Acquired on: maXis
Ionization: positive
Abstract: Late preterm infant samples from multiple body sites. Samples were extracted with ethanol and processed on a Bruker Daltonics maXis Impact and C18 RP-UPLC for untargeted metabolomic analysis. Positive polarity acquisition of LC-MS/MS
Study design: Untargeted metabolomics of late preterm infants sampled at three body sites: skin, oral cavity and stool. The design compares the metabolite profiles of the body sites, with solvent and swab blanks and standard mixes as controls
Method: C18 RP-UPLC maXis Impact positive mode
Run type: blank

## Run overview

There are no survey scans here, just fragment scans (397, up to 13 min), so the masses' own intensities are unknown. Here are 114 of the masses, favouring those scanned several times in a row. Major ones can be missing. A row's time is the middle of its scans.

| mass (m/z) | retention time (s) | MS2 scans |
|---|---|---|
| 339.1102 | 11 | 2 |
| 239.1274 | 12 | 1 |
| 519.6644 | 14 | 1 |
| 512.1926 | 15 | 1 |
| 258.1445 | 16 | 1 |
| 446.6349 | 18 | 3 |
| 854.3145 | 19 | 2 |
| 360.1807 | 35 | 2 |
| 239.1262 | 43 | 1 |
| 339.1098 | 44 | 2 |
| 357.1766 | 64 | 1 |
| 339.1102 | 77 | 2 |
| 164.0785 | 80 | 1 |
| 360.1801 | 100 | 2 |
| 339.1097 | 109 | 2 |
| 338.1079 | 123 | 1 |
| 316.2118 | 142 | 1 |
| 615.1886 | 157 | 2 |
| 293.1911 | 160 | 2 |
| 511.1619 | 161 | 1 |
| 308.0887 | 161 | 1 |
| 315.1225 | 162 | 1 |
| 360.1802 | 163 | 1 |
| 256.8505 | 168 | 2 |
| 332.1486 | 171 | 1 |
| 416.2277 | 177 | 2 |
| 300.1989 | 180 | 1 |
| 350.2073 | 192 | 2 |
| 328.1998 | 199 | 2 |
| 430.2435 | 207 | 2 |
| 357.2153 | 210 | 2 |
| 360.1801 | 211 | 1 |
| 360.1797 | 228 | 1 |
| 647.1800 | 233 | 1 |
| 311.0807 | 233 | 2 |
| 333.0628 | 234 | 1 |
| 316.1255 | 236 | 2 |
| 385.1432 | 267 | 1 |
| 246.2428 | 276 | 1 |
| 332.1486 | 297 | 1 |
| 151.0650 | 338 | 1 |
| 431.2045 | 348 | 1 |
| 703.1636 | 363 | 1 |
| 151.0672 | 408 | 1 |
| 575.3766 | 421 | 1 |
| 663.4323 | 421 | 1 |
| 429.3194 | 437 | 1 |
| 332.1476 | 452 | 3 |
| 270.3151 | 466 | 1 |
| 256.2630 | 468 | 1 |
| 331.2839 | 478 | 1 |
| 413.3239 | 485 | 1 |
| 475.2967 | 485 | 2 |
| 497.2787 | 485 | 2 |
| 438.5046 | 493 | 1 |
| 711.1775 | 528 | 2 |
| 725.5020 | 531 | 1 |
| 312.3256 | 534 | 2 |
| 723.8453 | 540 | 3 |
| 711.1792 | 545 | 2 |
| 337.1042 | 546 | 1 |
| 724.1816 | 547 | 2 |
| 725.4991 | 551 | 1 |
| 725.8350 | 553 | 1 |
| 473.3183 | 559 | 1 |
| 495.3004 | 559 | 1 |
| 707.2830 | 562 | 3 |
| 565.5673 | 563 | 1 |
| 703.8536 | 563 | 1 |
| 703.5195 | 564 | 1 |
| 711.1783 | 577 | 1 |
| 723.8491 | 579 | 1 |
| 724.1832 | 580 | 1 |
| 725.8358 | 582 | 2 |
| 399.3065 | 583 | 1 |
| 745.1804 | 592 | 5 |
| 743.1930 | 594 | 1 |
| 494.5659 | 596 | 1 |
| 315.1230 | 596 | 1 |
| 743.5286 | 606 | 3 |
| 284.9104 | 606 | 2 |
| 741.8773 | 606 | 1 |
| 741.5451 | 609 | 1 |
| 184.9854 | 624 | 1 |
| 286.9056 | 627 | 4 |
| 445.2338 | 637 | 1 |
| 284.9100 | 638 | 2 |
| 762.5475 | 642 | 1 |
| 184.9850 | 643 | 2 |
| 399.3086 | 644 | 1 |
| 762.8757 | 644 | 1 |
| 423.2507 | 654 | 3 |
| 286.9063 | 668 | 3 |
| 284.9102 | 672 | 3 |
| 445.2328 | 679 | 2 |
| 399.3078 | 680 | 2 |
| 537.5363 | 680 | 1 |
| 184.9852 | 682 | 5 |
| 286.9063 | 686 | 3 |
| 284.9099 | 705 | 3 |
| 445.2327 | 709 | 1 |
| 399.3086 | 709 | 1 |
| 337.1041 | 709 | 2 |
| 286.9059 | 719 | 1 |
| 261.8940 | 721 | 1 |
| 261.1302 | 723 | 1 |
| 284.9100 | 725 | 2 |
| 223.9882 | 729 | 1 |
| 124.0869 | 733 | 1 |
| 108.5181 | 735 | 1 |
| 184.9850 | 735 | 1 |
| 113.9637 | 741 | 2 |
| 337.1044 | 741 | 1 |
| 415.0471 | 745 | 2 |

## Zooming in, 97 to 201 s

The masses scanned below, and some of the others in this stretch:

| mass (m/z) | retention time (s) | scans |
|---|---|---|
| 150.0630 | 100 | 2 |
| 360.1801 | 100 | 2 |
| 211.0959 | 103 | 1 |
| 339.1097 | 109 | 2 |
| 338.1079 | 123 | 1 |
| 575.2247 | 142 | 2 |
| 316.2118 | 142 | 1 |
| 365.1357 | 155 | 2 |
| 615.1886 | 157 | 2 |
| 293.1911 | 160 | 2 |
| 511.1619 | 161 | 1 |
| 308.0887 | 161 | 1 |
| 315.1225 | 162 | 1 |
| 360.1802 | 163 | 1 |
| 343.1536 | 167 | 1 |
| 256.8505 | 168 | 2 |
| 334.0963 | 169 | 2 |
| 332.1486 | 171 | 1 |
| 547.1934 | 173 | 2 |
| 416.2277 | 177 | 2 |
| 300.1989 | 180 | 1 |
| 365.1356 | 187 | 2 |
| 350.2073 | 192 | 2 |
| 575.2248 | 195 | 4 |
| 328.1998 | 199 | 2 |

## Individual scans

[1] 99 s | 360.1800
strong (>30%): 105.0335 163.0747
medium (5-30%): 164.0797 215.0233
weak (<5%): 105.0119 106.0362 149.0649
Tentatively Di(propylene glycol) dibenzoate, CC(COCC(C)OC(=O)c1ccccc1)OC(=O)c1ccccc1 (C20H22O5, [M+NH4]+). Confidence 0.63. Likely class: Benzene and substituted derivatives.
Structure candidates for C20H22O5 [M+NH4]+, most likely first:
63% Di(propylene glycol) dibenzoate, CC(COCC(C)OC(=O)c1ccccc1)OC(=O)c1ccccc1
14% 2-(2-benzoyloxypropoxy)propyl benzoate, CC(COC(=O)c1ccccc1)OCC(C)OC(=O)c1ccccc1
6% 2-(1-benzoyloxypropan-2-yloxy)propyl benzoate, CC(COC(=O)c1ccccc1)OC(C)COC(=O)c1ccccc1
4% 3-(3-benzoyloxypropoxy)propyl benzoate, O=C(OCCCOCCCOC(=O)c1ccccc1)c1ccccc1
13% something else
Peak assignments:
m/z 163.0747 C10H11O2+
m/z 105.0335 C7H5O+

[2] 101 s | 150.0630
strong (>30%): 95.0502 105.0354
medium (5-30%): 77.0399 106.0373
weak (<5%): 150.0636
The ion is C9H9O2+. The selected precursor is its M+1 isotope peak. Confidence 0.97.

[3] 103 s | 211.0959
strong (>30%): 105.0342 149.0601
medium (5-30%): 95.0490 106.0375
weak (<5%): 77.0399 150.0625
Likely 2-(2-Hydroxyethoxy)ethyl benzoate, O=C(OCCOCCO)c1ccccc1 (C11H14O4, [M+H]+). Confidence 0.75. Likely class: Benzene and substituted derivatives.
Structure candidates for C11H14O4 [M+H]+, most likely first:
75% 2-(2-Hydroxyethoxy)ethyl benzoate, O=C(OCCOCCO)c1ccccc1
25% something else
Peak assignments:
m/z 149.0601 C9H9O2+ (piece *CCOC(=O)c1ccccc1)
m/z 105.0342 C7H5O+ benzoyl
m/z 95.0490 C6H7O+
m/z 77.0399 C6H5+ phenyl

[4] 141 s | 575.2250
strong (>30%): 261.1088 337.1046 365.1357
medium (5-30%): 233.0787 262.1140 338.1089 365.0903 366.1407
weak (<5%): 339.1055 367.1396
Ion C31H36NaO9+, likely [M+Na]+ of C31H36O9; structure open. Confidence 0.80.
Peak assignments:
m/z 365.0903 C17H17O9+
m/z 261.1088 C13H18NaO4+

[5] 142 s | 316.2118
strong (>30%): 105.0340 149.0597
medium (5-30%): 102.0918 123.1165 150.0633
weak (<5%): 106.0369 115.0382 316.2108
Ion C16H30NO5+, likely [M+H]+ of C16H29NO5; structure open. This scan alone may not settle the call. Confidence 0.84.
Structure candidates for C16H29NO5 [M+H]+, most likely first:
9% COC(=O)CCC(=O)OCCN1C(C)(C)CC(O)CC1(C)C
3% CC1(C)CC(OC(=O)CCCC(=O)O)CC(C)(C)N1CCO (in silico)
88% something else
Peak assignments:
m/z 316.2108 C16H30NO5+ (precursor)
m/z 149.0597 C9H9O2+
m/z 123.1165 C9H15+
m/z 105.0340 C7H5O+
m/z 102.0918 C5H12NO+

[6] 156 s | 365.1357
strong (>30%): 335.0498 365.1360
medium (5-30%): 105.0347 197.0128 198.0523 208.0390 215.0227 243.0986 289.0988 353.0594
The ion is C20H22NaO5+. This ion alone may not settle the call.

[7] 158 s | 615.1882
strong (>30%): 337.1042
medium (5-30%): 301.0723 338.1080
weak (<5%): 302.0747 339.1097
Ion formula probably C26H40NaO11S2+. This ion alone may not settle the call. Confidence 0.60.

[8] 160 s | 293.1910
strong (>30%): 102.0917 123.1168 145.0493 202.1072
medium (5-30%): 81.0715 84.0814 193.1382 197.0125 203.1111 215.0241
Low-mass fragments fit 84.0814 C5H10N+, 81.0715 C6H9+. Formula: undetermined. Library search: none.

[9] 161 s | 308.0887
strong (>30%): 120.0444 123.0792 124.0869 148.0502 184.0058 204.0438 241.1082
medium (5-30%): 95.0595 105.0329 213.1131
Ion formula probably C13H15N4O3S+. The selected precursor is its M+1 isotope peak. Confidence 0.53.

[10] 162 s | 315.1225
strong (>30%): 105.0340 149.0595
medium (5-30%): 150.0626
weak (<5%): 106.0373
Tentatively Diethylene glycol dibenzoate, O=C(OCCOCCOC(=O)c1ccccc1)c1ccccc1 (C18H18O5, [M+H]+). Confidence 0.56.
Structure candidates for C18H18O5 [M+H]+, most likely first:
56% Diethylene glycol dibenzoate, O=C(OCCOCCOC(=O)c1ccccc1)c1ccccc1
44% something else
Peak assignments:
m/z 149.0595 C9H9O2+
m/z 105.0340 C7H5O+

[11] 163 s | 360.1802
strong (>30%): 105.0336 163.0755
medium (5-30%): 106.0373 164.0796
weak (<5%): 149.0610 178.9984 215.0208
Tentatively Di(propylene glycol) dibenzoate, CC(COCC(C)OC(=O)c1ccccc1)OC(=O)c1ccccc1 (C20H22O5, [M+NH4]+). Confidence 0.63. Likely class: Benzene and substituted derivatives.
Structure candidates for C20H22O5 [M+NH4]+, most likely first:
63% Di(propylene glycol) dibenzoate, CC(COCC(C)OC(=O)c1ccccc1)OC(=O)c1ccccc1
14% 2-(2-benzoyloxypropoxy)propyl benzoate, CC(COC(=O)c1ccccc1)OCC(C)OC(=O)c1ccccc1
6% 2-(1-benzoyloxypropan-2-yloxy)propyl benzoate, CC(COC(=O)c1ccccc1)OC(C)COC(=O)c1ccccc1
4% 3-(3-benzoyloxypropoxy)propyl benzoate, O=C(OCCCOCCCOC(=O)c1ccccc1)c1ccccc1
13% something else
Peak assignments:
m/z 163.0755 C10H11O2+
m/z 105.0336 C7H5O+

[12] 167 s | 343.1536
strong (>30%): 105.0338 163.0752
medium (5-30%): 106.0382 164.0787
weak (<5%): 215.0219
Tentatively Di(propylene glycol) dibenzoate, CC(COCC(C)OC(=O)c1ccccc1)OC(=O)c1ccccc1 (C20H22O5, [M+H]+). Confidence 0.61. Likely class: Benzene and substituted derivatives.
Structure candidates for C20H22O5 [M+H]+, most likely first:
61% Di(propylene glycol) dibenzoate, CC(COCC(C)OC(=O)c1ccccc1)OC(=O)c1ccccc1
11% 2-(2-benzoyloxypropoxy)propyl benzoate, CC(COC(=O)c1ccccc1)OCC(C)OC(=O)c1ccccc1
10% 3-(3-benzoyloxypropoxy)propyl benzoate, O=C(OCCCOCCCOC(=O)c1ccccc1)c1ccccc1
9% 2-(1-benzoyloxypropan-2-yloxy)propyl benzoate, CC(COC(=O)c1ccccc1)OC(C)COC(=O)c1ccccc1
9% something else
Peak assignments:
m/z 163.0752 C10H11O2+
m/z 105.0338 C7H5O+

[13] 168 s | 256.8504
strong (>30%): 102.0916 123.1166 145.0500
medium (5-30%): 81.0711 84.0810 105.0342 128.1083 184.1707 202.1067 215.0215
Formula: undetermined. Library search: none.

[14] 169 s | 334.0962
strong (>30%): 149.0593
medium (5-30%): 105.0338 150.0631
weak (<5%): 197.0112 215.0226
Candidate ion formulas, none certain: C15H17N3O4P+, score 0.10. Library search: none.

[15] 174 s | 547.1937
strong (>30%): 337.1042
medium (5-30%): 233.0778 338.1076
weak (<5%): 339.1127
Candidate ion formulas, none certain: C26H31N2O11+, score 0.10. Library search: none.

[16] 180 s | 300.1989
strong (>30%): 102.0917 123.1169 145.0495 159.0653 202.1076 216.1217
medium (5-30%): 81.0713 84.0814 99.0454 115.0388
Reads as magnesium adduct ion (MgC12H31NO4Na+). Confidence 0.56.

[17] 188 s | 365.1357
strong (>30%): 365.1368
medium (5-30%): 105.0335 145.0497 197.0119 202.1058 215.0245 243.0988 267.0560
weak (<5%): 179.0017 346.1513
Ion formula probably C20H22NaO5+. This scan alone may not settle the call.

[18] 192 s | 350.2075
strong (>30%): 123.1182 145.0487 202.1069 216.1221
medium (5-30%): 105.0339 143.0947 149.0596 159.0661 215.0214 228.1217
[M+H]+ of C18H27N3O4; a weak lead is Ile-Ala-Phe, CCC(C)C(N)C(=O)NC(C)C(=O)NC(Cc1ccccc1)C(=O)O or something close to it. Confidence 0.64. Likely class: Polypeptides. This scan alone may not settle the call.
Peak assignments:
m/z 228.1217 C11H18NO4+
m/z 216.1221 C10H18NO4+
m/z 202.1069 C9H16NO4+
m/z 159.0661 C7H11O4+
m/z 149.0596 C9H9O2+
m/z 145.0487 C6H9O4+
m/z 123.1182 C9H15+
m/z 105.0339 C7H5O+

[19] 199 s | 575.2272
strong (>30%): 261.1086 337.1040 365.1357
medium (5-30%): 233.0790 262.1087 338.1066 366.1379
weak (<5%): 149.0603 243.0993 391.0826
Ion C31H36NaO9+, likely [M+Na]+ of C31H36O9; structure open. Confidence 0.80.
Peak assignments:
m/z 261.1086 C13H18NaO4+

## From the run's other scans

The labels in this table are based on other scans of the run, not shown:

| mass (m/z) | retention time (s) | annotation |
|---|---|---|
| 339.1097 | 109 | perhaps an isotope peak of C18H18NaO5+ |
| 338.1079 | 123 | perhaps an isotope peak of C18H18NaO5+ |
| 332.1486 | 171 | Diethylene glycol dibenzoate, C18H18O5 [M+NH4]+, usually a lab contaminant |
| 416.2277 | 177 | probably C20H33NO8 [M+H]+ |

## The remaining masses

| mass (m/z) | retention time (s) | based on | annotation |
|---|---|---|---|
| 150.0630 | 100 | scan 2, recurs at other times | perhaps an isotope peak of C9H9O2+ (perhaps background, or a peak's tail) |
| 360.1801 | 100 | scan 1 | tentatively Di(propylene glycol) dibenzoate, C20H22O5 [M+NH4]+, usually a lab contaminant |
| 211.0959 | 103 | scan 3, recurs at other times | likely 2-(2-Hydroxyethoxy)ethyl benzoate, C11H14O4 [M+H]+, usually a lab contaminant (perhaps background, or a peak's tail) |
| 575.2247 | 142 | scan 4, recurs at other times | probably C31H36O9 [M+Na]+ (perhaps background, or a peak's tail) |
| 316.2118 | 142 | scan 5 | probably C16H29NO5 [M+H]+ |
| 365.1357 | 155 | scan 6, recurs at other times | probably C20H22NaO5+ (perhaps background, or a peak's tail) |
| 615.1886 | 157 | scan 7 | tentatively C26H40NaO11S2+ |
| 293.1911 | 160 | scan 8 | unknown |
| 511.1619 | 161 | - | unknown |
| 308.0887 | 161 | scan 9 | perhaps an isotope peak of C13H15N4O3S+ |
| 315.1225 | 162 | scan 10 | tentatively Diethylene glycol dibenzoate, C18H18O5 [M+H]+, usually a lab contaminant |
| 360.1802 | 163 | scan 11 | tentatively Di(propylene glycol) dibenzoate, C20H22O5 [M+NH4]+, usually a lab contaminant |
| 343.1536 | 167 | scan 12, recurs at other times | tentatively Di(propylene glycol) dibenzoate, C20H22O5 [M+H]+, usually a lab contaminant (perhaps background, or a peak's tail) |
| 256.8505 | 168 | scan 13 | unknown |
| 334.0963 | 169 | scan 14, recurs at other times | unknown (perhaps background, or a peak's tail) |
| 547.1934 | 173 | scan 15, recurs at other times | unknown (perhaps background, or a peak's tail) |
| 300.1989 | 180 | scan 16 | probably a magnesium adduct ion |
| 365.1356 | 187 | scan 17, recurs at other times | tentatively C20H22NaO5+ (perhaps background, or a peak's tail) |
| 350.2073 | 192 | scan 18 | tentatively Ile-Ala-Phe or an isomer, C18H27N3O4 [M+H]+ |
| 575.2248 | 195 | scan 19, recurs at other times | probably C31H36O9 [M+Na]+ (perhaps background, or a peak's tail) |
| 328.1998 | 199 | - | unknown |